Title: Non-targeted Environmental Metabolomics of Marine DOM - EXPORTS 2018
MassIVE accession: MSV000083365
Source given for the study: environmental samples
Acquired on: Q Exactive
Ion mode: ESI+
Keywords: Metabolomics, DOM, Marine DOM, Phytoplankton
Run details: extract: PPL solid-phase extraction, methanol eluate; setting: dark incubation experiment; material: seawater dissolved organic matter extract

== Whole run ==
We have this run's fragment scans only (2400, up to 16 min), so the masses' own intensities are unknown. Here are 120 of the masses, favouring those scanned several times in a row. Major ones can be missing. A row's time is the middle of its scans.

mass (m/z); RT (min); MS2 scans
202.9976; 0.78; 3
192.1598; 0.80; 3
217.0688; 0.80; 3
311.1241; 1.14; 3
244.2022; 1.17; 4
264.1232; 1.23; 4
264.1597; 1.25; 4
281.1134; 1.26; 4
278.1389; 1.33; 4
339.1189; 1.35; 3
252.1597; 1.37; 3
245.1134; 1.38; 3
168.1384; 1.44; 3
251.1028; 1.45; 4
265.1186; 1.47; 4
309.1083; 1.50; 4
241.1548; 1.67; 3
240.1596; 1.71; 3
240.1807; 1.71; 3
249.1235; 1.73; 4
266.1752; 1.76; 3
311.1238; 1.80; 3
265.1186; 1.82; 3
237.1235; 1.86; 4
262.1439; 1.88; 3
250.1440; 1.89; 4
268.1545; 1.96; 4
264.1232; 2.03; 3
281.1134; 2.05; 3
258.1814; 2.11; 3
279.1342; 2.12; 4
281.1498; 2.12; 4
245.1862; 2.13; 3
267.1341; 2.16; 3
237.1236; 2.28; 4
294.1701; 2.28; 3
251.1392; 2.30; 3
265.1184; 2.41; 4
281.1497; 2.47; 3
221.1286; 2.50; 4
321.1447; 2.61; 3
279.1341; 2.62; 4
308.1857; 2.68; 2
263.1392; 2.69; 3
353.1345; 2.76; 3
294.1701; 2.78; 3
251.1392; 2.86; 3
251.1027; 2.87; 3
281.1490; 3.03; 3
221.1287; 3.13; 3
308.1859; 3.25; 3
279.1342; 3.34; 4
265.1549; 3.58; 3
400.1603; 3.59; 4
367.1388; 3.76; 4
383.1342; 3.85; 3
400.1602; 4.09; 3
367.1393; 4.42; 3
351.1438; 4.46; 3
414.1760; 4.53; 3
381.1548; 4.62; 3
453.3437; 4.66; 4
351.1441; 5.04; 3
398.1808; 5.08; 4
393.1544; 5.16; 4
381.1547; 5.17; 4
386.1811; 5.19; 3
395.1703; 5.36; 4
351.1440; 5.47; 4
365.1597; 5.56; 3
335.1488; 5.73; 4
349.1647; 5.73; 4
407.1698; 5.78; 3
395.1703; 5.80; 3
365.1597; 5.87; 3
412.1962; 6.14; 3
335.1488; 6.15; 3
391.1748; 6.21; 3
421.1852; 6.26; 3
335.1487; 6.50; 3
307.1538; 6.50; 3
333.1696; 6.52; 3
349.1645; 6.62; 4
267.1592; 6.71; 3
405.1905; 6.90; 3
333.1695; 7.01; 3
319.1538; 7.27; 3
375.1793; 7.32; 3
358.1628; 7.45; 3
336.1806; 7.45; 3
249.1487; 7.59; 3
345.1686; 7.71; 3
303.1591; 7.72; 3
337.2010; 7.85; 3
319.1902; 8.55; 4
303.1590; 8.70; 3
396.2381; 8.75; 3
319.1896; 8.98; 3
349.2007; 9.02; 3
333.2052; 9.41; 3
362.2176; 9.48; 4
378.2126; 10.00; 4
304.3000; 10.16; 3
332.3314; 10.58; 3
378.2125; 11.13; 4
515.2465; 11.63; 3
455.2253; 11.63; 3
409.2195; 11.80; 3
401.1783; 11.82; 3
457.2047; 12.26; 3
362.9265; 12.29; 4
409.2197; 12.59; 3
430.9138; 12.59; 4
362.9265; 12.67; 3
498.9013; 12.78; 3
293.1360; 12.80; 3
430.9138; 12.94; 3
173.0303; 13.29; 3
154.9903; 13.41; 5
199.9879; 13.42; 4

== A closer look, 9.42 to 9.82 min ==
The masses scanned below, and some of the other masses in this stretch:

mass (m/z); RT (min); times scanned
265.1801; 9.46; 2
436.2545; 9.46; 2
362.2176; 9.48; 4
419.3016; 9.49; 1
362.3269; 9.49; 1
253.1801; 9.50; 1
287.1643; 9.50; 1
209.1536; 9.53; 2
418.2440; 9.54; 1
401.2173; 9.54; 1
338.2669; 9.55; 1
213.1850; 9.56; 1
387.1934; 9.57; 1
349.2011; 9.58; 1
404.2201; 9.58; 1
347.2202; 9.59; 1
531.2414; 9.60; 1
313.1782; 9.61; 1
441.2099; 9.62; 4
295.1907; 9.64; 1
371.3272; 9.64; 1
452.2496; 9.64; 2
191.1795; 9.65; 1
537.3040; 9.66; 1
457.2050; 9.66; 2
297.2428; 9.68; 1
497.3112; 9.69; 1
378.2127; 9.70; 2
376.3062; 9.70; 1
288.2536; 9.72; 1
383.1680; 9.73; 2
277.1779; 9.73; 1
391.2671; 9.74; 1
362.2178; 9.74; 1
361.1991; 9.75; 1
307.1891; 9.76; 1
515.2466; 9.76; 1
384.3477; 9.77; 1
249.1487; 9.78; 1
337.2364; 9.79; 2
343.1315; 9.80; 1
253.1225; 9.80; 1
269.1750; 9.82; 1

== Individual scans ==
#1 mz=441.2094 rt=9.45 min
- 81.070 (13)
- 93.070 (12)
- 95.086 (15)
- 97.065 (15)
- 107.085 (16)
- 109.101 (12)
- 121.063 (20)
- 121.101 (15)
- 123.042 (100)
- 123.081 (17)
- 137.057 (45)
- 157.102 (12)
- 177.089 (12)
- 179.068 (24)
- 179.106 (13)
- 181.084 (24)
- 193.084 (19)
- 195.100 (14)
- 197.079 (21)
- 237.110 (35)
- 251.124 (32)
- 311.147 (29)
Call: Ion C20H34NaO9+, likely [M+Na]+ of C20H34O9; structure open. (p = 0.78).
Fragment ions:
- 81.070 C6H9+
- 93.070 C7H9+
- 95.086 C7H11+
- 97.065 C6H9O+
- 107.085 C8H11+
- 109.101 C8H13+
- 121.063 C6H10NaO+
- 121.101 C9H13+
- 123.042 C5H8NaO2+
- 137.057 C6H10NaO2+
- 157.102 C12H13+
- 177.089 C9H14NaO2+
- 179.068 C8H12NaO3+
- 181.084 C8H14NaO3+
- 193.084 C9H14NaO3+
- 195.100 C9H16NaO3+
- 197.079 C8H14NaO4+
- 237.110 C11H18NaO4+
- 311.147 C14H24NaO6+

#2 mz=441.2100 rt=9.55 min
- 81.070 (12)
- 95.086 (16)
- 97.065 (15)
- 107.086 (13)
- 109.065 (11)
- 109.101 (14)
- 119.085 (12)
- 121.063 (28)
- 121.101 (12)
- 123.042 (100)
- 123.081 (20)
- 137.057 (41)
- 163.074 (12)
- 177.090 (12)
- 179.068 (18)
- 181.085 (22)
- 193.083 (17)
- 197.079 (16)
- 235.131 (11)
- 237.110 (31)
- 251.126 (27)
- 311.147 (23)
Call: Ion C20H34NaO9+, likely [M+Na]+ of C20H34O9; structure open. (p = 0.79).
Fragment ions:
- 81.070 C6H9+
- 95.086 C7H11+
- 97.065 C6H9O+
- 107.086 C8H11+
- 109.065 C7H9O+
- 109.101 C8H13+
- 119.085 C9H11+
- 121.063 C6H10NaO+
- 121.101 C9H13+
- 123.042 C5H8NaO2+
- 137.057 C6H10NaO2+
- 179.068 C8H12NaO3+
- 193.083 C9H14NaO3+
- 197.079 C8H14NaO4+
- 235.131 C12H20NaO3+
- 237.110 C11H18NaO4+
- 251.126 C12H20NaO4+
- 311.147 C14H24NaO6+

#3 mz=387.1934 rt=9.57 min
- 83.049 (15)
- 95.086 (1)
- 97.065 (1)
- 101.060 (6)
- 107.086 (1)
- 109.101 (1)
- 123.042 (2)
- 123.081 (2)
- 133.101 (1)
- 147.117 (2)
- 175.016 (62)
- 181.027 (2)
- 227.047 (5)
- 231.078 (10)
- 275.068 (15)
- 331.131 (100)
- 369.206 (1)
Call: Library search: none. Tentative formulas, best first: C19H32O6P+ 0.64; C24H28NaO3+ 0.09. If C19H32O6P+: peaks explained: 331.131 C15H24O6P+, 275.068 C11H16O6P+, 231.078 C10H16O4P+, 227.047 C10H12O4P+, 175.016 C6H8O4P+, 101.060 C5H9O2+, 83.049 C5H7O+. Neutral losses: C4H8 to 331.131.

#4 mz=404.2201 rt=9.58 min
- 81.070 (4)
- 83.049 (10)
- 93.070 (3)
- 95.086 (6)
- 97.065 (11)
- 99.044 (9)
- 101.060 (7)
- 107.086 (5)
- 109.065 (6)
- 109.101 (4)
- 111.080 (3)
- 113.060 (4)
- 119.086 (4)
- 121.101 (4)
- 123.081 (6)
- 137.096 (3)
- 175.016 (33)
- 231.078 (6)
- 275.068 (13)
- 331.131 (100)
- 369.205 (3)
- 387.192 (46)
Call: Likely metal adduct ion. (p = 0.57)

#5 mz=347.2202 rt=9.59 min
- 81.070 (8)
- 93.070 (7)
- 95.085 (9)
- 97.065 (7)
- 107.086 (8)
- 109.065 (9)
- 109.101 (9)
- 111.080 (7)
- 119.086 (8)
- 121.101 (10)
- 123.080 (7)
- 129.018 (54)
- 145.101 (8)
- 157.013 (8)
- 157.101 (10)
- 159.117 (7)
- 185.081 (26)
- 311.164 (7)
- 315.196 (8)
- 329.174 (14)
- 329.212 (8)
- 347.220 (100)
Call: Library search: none. No confident formula. By mass alone: 159.117 C12H15+, 157.101 C12H13+, 145.101 C11H13+, 129.018 C5H5O4+, 121.101 C9H13+, 119.086 C9H11+, 111.080 C7H11O+, 109.101 C8H13+, 109.065 C7H9O+, 107.086 C8H11+, 97.065 C6H9O+, 95.085 C7H11+, 93.070 C7H9+, 81.070 C6H9+.

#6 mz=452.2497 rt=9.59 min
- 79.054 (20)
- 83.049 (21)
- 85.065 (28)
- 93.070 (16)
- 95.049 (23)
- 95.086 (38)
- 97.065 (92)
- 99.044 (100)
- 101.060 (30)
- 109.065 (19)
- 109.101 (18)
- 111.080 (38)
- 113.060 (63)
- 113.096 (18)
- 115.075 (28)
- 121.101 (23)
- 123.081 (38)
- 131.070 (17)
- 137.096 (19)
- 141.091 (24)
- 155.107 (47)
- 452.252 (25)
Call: Ion C20H38NO10+, likely [M+NH4]+ of C20H34O10; structure open. (p = 0.74).
Fragment ions:
- 79.054 C6H7+
- 83.049 C5H7O+
- 85.065 C5H9O+
- 93.070 C7H9+
- 95.049 C6H7O+
- 95.086 C7H11+
- 97.065 C6H9O+
- 99.044 C5H7O2+
- 101.060 C5H9O2+
- 109.065 C7H9O+
- 109.101 C8H13+
- 111.080 C7H11O+
- 113.060 C6H9O2+
- 113.096 C7H13O+
- 115.075 C6H11O2+
- 121.101 C9H13+
- 131.070 C6H11O3+
- 137.096 C9H13O+
- 141.091 C8H13O2+
- 155.107 C9H15O2+
- 452.252 C20H38NO10+ (precursor)

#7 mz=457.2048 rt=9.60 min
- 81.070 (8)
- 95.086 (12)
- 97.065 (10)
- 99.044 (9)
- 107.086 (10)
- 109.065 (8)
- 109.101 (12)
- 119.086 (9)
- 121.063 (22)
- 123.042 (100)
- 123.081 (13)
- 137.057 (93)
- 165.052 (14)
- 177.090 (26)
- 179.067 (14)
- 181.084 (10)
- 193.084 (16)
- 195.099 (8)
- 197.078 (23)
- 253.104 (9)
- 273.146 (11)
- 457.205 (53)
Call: Appears at about the same time as scan 6, and together they fit one molecule, C20H34O10, as [M+NH4]+ there and [M+Na]+ here. The ion is then C20H34NaO10+.
Fragment ions:
- 81.070 C6H9+
- 95.086 C7H11+
- 97.065 C6H9O+
- 99.044 C5H7O2+
- 107.086 C8H11+
- 109.065 C7H9O+
- 109.101 C8H13+
- 119.086 C9H11+
- 121.063 C6H10NaO+
- 123.042 C5H8NaO2+
- 137.057 C6H10NaO2+
- 165.052 C7H10NaO3+
- 177.090 C9H14NaO2+
- 179.067 C8H12NaO3+
- 181.084 C8H14NaO3+
- 193.084 C9H14NaO3+
- 195.099 C9H16NaO3+
- 197.078 C8H14NaO4+
- 253.104 C11H18NaO5+
- 273.146 C15H22NaO3+
- 457.205 C20H34NaO10+ (precursor)

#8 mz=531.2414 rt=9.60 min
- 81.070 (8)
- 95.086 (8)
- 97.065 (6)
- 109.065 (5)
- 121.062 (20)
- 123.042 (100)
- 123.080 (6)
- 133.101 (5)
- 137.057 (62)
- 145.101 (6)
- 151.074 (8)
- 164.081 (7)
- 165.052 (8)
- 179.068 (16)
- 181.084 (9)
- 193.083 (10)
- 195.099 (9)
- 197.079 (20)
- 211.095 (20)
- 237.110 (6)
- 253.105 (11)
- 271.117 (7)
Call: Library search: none. No confident formula. By mass alone: 145.101 C11H13+, 133.101 C10H13+, 109.065 C7H9O+, 97.065 C6H9O+, 95.086 C7H11+, 81.070 C6H9+.

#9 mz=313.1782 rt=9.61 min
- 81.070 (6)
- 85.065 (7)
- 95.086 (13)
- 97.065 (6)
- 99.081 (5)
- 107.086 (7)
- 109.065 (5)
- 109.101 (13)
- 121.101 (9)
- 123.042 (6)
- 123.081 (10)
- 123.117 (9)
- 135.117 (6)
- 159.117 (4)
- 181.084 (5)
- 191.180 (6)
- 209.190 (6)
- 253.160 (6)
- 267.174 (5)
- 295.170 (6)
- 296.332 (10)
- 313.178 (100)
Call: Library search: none. No confident formula. By mass alone: 135.117 C10H15+, 123.117 C9H15+, 121.101 C9H13+, 109.101 C8H13+, 109.065 C7H9O+, 107.086 C8H11+, 99.081 C6H11O+, 97.065 C6H9O+, 95.086 C7H11+, 85.065 C5H9O+, 81.070 C6H9+.

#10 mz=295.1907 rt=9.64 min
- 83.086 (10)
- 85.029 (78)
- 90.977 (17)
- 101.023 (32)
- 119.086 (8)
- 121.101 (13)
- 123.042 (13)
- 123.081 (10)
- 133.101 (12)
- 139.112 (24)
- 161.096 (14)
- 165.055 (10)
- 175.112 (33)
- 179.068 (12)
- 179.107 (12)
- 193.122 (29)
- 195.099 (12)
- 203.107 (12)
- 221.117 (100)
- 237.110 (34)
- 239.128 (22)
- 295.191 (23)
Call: Composition C17H27O4+; not identified further. (p = 1.00).
Fragment ions:
- 83.086 C6H11+
- 85.029 C4H5O2+
- 101.023 C4H5O3+
- 119.086 C9H11+
- 121.101 C9H13+
- 133.101 C10H13+
- 139.112 C9H15O+
- 161.096 C11H13O+
- 165.055 C9H9O3+
- 175.112 C12H15O+
- 179.107 C11H15O2+
- 193.122 C12H17O2+
- 221.117 C13H17O3+ (loss of C4H10O)
- 239.128 C13H19O4+ (loss of C4H8)
- 295.191 C17H27O4+ (precursor)

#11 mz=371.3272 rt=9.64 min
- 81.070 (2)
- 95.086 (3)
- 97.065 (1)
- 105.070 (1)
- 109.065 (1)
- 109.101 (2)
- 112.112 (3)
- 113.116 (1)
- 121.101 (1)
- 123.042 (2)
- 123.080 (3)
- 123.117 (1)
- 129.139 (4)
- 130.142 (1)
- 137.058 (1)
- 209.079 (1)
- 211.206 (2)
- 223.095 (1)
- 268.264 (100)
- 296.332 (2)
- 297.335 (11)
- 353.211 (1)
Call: Composition C21H43N2O3+; not identified further. (p = 1.00).
Fragment ions:
- 268.264 C17H34NO+

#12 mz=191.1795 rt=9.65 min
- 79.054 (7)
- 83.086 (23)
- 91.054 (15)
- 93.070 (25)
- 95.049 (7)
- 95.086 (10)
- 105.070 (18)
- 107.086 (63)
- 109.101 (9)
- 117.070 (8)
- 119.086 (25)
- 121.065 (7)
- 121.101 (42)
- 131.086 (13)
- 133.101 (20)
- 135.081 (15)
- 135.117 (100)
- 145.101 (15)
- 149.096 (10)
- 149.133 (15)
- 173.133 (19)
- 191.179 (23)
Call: Composition C14H23+; not identified further. (p = 1.00).
Fragment ions:
- 79.054 C6H7+
- 83.086 C6H11+
- 91.054 C7H7+
- 93.070 C7H9+ (loss of C7H14)
- 95.086 C7H11+ (loss of C7H12)
- 105.070 C8H9+ (loss of C6H14)
- 107.086 C8H11+ (loss of C6H12)
- 109.101 C8H13+ (loss of C6H10)
- 119.086 C9H11+ (loss of C5H12)
- 121.101 C9H13+ (loss of C5H10)
- 133.101 C10H13+ (loss of C4H10)
- 135.117 C10H15+ (loss of C4H8)
- 149.133 C11H17+ (loss of C3H6)
- 191.179 C14H23+ (precursor)

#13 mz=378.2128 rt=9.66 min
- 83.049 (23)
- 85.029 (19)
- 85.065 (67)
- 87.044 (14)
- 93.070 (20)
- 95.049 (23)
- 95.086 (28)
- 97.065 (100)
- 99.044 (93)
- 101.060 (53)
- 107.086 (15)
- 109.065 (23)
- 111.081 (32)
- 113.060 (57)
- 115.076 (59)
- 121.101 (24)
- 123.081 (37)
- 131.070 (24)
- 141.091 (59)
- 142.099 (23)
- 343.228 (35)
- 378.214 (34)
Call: Composition C17H32NO8+; not identified further. A better scan would help confirm this. (p = 0.91).
Fragment ions:
- 83.049 C5H7O+
- 85.029 C4H5O2+
- 85.065 C5H9O+
- 87.044 C4H7O2+
- 93.070 C7H9+
- 95.049 C6H7O+
- 95.086 C7H11+
- 97.065 C6H9O+
- 99.044 C5H7O2+
- 101.060 C5H9O2+
- 107.086 C8H11+
- 109.065 C7H9O+
- 111.081 C7H11O+
- 113.060 C6H9O2+
- 115.076 C6H11O2+
- 121.101 C9H13+
- 131.070 C6H11O3+
- 141.091 C8H13O2+
- 378.214 C17H32NO8+ (precursor)

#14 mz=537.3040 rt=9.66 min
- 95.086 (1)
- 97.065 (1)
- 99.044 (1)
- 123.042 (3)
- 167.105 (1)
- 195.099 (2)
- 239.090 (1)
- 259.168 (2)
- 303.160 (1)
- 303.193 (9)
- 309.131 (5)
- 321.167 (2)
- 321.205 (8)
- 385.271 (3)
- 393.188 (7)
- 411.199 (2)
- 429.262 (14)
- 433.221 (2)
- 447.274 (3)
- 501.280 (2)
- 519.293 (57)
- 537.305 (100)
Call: Ion C27H46NaO9+, likely [M+Na]+ of C27H46O9; structure open. (p = 0.98).
Fragment ions:
- 123.042 C5H8NaO2+
- 303.193 C17H28NaO3+
- 309.131 C14H22NaO6+
- 321.205 C17H30NaO4+
- 385.271 C23H38NaO3+
- 393.188 C19H30NaO7+
- 429.262 C24H38NaO5+
- 447.274 C26H39O6+
- 519.293 C27H44NaO8+ (loss of H2O)
- 537.305 C27H46NaO9+ (precursor)

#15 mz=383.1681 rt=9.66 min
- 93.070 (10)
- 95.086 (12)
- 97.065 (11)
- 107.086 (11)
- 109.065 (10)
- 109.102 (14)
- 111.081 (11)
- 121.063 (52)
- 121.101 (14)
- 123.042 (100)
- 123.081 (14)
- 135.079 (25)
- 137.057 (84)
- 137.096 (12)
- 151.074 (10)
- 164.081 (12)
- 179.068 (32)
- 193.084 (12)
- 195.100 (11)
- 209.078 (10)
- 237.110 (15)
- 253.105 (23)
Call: Ion formula probably C17H28NaO8+. (p = 0.76).
Fragment ions:
- 93.070 C7H9+
- 95.086 C7H11+
- 97.065 C6H9O+
- 107.086 C8H11+
- 109.065 C7H9O+
- 109.102 C8H13+
- 111.081 C7H11O+
- 121.063 C6H10NaO+
- 121.101 C9H13+
- 123.042 C5H8NaO2+
- 135.079 C7H12NaO+
- 137.057 C6H10NaO2+
- 137.096 C9H13O+
- 151.074 C7H12NaO2+
- 179.068 C8H12NaO3+
- 193.084 C9H14NaO3+
- 195.100 C9H16NaO3+
- 209.078 C9H14NaO4+
- 237.110 C11H18NaO4+
- 253.105 C11H18NaO5+

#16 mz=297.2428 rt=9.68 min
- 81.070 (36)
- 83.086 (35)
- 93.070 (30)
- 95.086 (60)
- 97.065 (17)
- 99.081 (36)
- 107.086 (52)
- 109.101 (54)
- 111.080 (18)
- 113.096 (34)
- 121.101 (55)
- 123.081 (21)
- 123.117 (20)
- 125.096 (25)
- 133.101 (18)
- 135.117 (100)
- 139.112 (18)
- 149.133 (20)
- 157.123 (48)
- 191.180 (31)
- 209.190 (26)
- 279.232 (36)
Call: Composition C18H33O3+; not identified further. (p = 1.00).
Fragment ions:
- 81.070 C6H9+
- 83.086 C6H11+
- 93.070 C7H9+
- 95.086 C7H11+
- 97.065 C6H9O+
- 99.081 C6H11O+
- 107.086 C8H11+
- 109.101 C8H13+
- 111.080 C7H11O+
- 113.096 C7H13O+
- 121.101 C9H13+
- 123.117 C9H15+
- 125.096 C8H13O+
- 133.101 C10H13+
- 135.117 C10H15+
- 139.112 C9H15O+
- 149.133 C11H17+
- 157.123 C9H17O2+
- 191.180 C14H23+
- 209.190 C14H25O+ (loss of C4H8O2)
- 279.232 C18H31O2+ (loss of H2O)

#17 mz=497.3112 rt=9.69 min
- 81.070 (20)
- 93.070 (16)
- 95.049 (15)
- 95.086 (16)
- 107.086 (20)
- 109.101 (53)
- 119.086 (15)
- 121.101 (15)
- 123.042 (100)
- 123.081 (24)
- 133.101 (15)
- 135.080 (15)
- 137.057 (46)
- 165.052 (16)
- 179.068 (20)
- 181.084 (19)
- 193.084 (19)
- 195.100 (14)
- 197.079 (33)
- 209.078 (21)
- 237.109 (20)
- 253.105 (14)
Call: Ion formula probably C27H45O8+.

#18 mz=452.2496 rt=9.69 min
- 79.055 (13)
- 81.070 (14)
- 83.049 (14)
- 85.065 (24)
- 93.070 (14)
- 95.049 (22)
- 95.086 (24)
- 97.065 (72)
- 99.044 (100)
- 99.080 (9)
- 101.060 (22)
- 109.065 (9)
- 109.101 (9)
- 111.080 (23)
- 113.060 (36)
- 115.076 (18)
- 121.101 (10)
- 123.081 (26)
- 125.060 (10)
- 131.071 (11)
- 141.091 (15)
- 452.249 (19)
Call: Ion C20H38NO10+, likely [M+NH4]+ of C20H34O10; structure open. (p = 0.76).
Fragment ions:
- 79.055 C6H7+
- 81.070 C6H9+
- 83.049 C5H7O+
- 85.065 C5H9O+
- 93.070 C7H9+
- 95.049 C6H7O+
- 95.086 C7H11+
- 97.065 C6H9O+
- 99.044 C5H7O2+
- 99.080 C6H11O+
- 101.060 C5H9O2+
- 109.065 C7H9O+
- 109.101 C8H13+
- 111.080 C7H11O+
- 113.060 C6H9O2+
- 115.076 C6H11O2+
- 121.101 C9H13+
- 125.060 C7H9O2+
- 131.071 C6H11O3+
- 141.091 C8H13O2+
- 452.249 C20H38NO10+ (precursor)

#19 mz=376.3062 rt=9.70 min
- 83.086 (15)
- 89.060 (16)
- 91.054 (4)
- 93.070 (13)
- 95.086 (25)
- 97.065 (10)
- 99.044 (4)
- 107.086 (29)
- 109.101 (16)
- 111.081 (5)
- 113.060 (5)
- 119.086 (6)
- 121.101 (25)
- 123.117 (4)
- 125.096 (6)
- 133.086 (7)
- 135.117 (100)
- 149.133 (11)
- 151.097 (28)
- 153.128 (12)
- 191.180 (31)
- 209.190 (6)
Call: Ion C20H42NO5+, likely [M+NH4]+ of C20H38O5; structure open. (p = 0.89).
Fragment ions:
- 83.086 C6H11+
- 91.054 C7H7+
- 93.070 C7H9+
- 95.086 C7H11+
- 97.065 C6H9O+
- 99.044 C5H7O2+
- 107.086 C8H11+
- 109.101 C8H13+
- 111.081 C7H11O+
- 113.060 C6H9O2+
- 119.086 C9H11+
- 121.101 C9H13+
- 125.096 C8H13O+
- 135.117 C10H15+
- 149.133 C11H17+
- 151.097 C6H15O4+
- 153.128 C10H17O+
- 191.180 C14H23+

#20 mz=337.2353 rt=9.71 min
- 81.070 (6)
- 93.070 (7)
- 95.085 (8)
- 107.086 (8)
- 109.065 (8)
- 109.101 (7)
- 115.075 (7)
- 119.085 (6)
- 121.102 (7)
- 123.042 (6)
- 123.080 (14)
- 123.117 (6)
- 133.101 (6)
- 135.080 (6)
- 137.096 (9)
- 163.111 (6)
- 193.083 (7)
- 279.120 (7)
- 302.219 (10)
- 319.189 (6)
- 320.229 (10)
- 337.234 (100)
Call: Ion C18H34NaO4+, likely [M+Na]+ of C18H34O4; structure open. A better scan would help confirm this. (p = 0.84).
Fragment ions:
- 81.070 C6H9+
- 93.070 C7H9+
- 95.085 C7H11+
- 107.086 C8H11+
- 109.065 C7H9O+
- 109.101 C8H13+
- 115.075 C6H11O2+
- 119.085 C9H11+
- 121.102 C9H13+
- 123.042 C5H8NaO2+
- 123.117 C9H15+
- 133.101 C10H13+
- 135.080 C9H11O+
- 137.096 C9H13O+
- 163.111 C11H15O+
- 193.083 C9H14NaO3+
- 337.234 C18H34NaO4+ (precursor)

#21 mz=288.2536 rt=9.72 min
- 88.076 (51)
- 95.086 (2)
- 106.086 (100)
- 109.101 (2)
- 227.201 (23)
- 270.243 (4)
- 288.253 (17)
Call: Lauryl diethanolamide, CCCCCCCCCCCC(=O)N(CCO)CCO or a close isomer (C16H33NO3, [M+H]+). (p = 0.99). Likely class: Fatty Acyls.
Fragment ions:
- 88.076 C4H10NO+
- 106.086 C4H12NO2+
- 227.201 C14H27O2+ (loss of C2H7NO)
- 288.253 C16H34NO3+ (precursor)
Structure candidates for C16H33NO3 [M+H]+, most likely first:
- Lauryl diethanolamide, CCCCCCCCCCCC(=O)N(CCO)CCO, p=0.16
- something else, p=0.84

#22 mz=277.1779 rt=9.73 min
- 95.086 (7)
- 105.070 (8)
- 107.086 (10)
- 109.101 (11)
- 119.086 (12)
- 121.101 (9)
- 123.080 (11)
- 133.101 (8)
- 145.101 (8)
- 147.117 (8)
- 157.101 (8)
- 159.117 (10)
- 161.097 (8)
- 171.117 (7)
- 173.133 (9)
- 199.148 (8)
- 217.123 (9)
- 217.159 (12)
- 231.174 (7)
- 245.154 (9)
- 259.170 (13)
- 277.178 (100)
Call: Ion C15H26NaO3+, likely [M+Na]+ of C15H26O3; structure open. (p = 0.87).
Fragment ions:
- 95.086 C7H11+
- 105.070 C8H9+
- 107.086 C8H11+
- 109.101 C8H13+
- 119.086 C9H11+
- 121.101 C9H13+
- 133.101 C10H13+
- 145.101 C11H13+
- 147.117 C11H15+
- 157.101 C12H13+
- 159.117 C12H15+
- 171.117 C13H15+
- 173.133 C13H17+
- 199.148 C15H19+
- 217.159 C15H21O+
- 277.178 C15H26NaO3+ (precursor)

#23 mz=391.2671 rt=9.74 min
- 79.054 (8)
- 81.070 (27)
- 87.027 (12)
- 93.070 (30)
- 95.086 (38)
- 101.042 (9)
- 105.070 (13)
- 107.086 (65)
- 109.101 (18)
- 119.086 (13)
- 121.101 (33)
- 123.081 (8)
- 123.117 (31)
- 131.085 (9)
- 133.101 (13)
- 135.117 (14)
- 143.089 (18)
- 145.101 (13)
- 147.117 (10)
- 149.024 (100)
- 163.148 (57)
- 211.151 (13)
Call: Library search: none. No confident formula. By mass alone: 163.148 C12H19+, 147.117 C11H15+, 145.101 C11H13+, 135.117 C10H15+, 133.101 C10H13+, 131.085 C10H11+, 123.117 C9H15+, 121.101 C9H13+, 119.086 C9H11+, 109.101 C8H13+, 107.086 C8H11+, 105.070 C8H9+, 95.086 C7H11+, 93.070 C7H9+, 81.070 C6H9+, 79.054 C6H7+.

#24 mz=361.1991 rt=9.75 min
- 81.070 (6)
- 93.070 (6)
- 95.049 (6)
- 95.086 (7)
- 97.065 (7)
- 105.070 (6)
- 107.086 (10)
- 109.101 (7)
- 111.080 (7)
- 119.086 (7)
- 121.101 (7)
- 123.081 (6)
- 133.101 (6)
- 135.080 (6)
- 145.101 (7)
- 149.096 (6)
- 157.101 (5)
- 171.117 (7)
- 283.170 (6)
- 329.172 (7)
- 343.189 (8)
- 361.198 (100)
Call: Ion formula probably C19H30NaO5+. (p = 0.52).
Fragment ions:
- 81.070 C6H9+
- 93.070 C7H9+
- 95.049 C6H7O+
- 95.086 C7H11+
- 97.065 C6H9O+
- 105.070 C8H9+
- 107.086 C8H11+
- 109.101 C8H13+
- 111.080 C7H11O+
- 119.086 C9H11+
- 121.101 C9H13+
- 133.101 C10H13+
- 135.080 C9H11O+
- 145.101 C11H13+
- 149.096 C10H13O+
- 157.101 C12H13+
- 171.117 C13H15+
- 283.170 C19H23O2+
- 329.172 C18H26NaO4+ (loss of CH4O)
- 361.198 C19H30NaO5+ (precursor)

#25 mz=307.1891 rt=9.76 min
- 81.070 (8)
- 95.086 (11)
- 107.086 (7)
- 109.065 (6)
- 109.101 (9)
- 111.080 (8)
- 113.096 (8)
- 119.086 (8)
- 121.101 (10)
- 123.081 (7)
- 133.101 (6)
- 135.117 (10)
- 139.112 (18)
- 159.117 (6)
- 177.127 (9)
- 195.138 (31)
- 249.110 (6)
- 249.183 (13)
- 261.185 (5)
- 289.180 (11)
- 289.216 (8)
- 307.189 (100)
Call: Ion C16H28NaO4+, likely [M+Na]+ of C16H28O4; structure open. A better scan would help confirm this. (p = 0.73).
Fragment ions:
- 81.070 C6H9+
- 95.086 C7H11+
- 107.086 C8H11+
- 109.065 C7H9O+
- 109.101 C8H13+
- 111.080 C7H11O+
- 113.096 C7H13O+
- 119.086 C9H11+
- 121.101 C9H13+
- 133.101 C10H13+
- 135.117 C10H15+
- 139.112 C9H15O+
- 159.117 C12H15+
- 177.127 C12H17O+
- 195.138 C12H19O2+
- 249.110 C12H18NaO4+ (loss of C4H10)
- 249.183 C14H26NaO2+ (loss of C2H2O2)
- 307.189 C16H28NaO4+ (precursor)

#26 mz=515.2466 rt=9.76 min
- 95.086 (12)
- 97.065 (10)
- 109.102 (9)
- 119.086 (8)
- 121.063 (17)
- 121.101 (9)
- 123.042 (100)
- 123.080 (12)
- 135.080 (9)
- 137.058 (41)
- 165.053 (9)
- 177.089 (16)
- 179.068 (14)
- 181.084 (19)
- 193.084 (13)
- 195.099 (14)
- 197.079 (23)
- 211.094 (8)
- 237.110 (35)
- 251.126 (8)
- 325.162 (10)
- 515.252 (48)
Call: Ion C23H40NaO11+, likely [M+Na]+ of C23H40O11; structure open. (p = 0.72).
Fragment ions:
- 95.086 C7H11+
- 97.065 C6H9O+
- 109.102 C8H13+
- 119.086 C9H11+
- 121.063 C6H10NaO+
- 121.101 C9H13+
- 123.042 C5H8NaO2+
- 135.080 C9H11O+
- 137.058 C6H10NaO2+
- 165.053 C7H10NaO3+
- 177.089 C9H14NaO2+
- 179.068 C8H12NaO3+
- 181.084 C8H14NaO3+
- 193.084 C9H14NaO3+
- 195.099 C9H16NaO3+
- 197.079 C8H14NaO4+
- 211.094 C9H16NaO4+
- 237.110 C11H18NaO4+
- 251.126 C12H20NaO4+
- 325.162 C15H26NaO6+
- 515.252 C23H40NaO11+ (precursor)

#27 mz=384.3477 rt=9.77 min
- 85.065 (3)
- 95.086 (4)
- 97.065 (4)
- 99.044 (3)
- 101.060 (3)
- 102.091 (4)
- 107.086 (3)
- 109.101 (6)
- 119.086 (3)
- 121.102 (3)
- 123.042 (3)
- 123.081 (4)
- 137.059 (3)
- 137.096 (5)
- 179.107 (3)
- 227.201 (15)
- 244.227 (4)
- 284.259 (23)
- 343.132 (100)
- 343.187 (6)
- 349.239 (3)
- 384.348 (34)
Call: Ion formula probably C23H46NO3+. Some main peaks are unassigned, so the spectrum may be mixed.

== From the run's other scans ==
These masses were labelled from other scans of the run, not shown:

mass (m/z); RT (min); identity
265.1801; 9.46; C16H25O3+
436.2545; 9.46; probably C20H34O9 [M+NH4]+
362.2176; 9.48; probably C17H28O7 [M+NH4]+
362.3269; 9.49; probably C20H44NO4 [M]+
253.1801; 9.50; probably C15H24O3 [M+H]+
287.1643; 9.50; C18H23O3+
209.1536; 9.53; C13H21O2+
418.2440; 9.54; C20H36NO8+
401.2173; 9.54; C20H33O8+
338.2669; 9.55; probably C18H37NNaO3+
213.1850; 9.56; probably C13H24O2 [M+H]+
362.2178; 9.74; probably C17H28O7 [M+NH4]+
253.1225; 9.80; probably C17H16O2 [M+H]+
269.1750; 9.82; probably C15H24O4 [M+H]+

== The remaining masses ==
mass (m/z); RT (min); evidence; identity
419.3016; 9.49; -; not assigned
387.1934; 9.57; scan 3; not assigned
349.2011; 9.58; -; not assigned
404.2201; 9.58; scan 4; probably a metal adduct ion
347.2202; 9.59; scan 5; not assigned
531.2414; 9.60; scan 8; not assigned
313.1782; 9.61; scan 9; not assigned
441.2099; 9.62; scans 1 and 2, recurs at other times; probably C20H34O9 [M+Na]+ (perhaps background, or a peak's tail)
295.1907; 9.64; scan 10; C17H27O4+
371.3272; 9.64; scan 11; C21H43N2O3+
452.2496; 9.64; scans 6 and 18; probably C20H34O10 [M+NH4]+
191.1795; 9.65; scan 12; C14H23+
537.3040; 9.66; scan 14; probably C27H46O9 [M+Na]+
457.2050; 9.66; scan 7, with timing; probably [M+Na]+ of the molecule that gives 452.2496 (C20H34O10)
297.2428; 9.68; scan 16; C18H33O3+
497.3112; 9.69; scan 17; tentatively C27H45O8+
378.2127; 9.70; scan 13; probably C17H32NO8+
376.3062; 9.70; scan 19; probably C20H38O5 [M+NH4]+
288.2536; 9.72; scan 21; Lauryl diethanolamide or an isomer, C16H33NO3 [M+H]+, usually a lab contaminant
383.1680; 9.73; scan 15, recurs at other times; tentatively C17H28NaO8+ (perhaps background, or a peak's tail)
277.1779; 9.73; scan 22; probably C15H26O3 [M+Na]+
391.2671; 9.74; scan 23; not assigned
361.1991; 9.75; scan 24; tentatively C19H30NaO5+
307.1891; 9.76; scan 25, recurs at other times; probably C16H28O4 [M+Na]+ (perhaps background, or a peak's tail)
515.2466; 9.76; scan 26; probably C23H40O11 [M+Na]+
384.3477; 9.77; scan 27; tentatively C23H46NO3+ (the spectrum may be mixed)
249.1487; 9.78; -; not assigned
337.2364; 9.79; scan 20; probably C18H34O4 [M+Na]+
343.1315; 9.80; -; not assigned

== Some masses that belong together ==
- At 9.64 min, 2 masses probably come from one molecule, C20H34O10: 452.2496 [M+NH4]+ and 457.2050 [M+Na]+.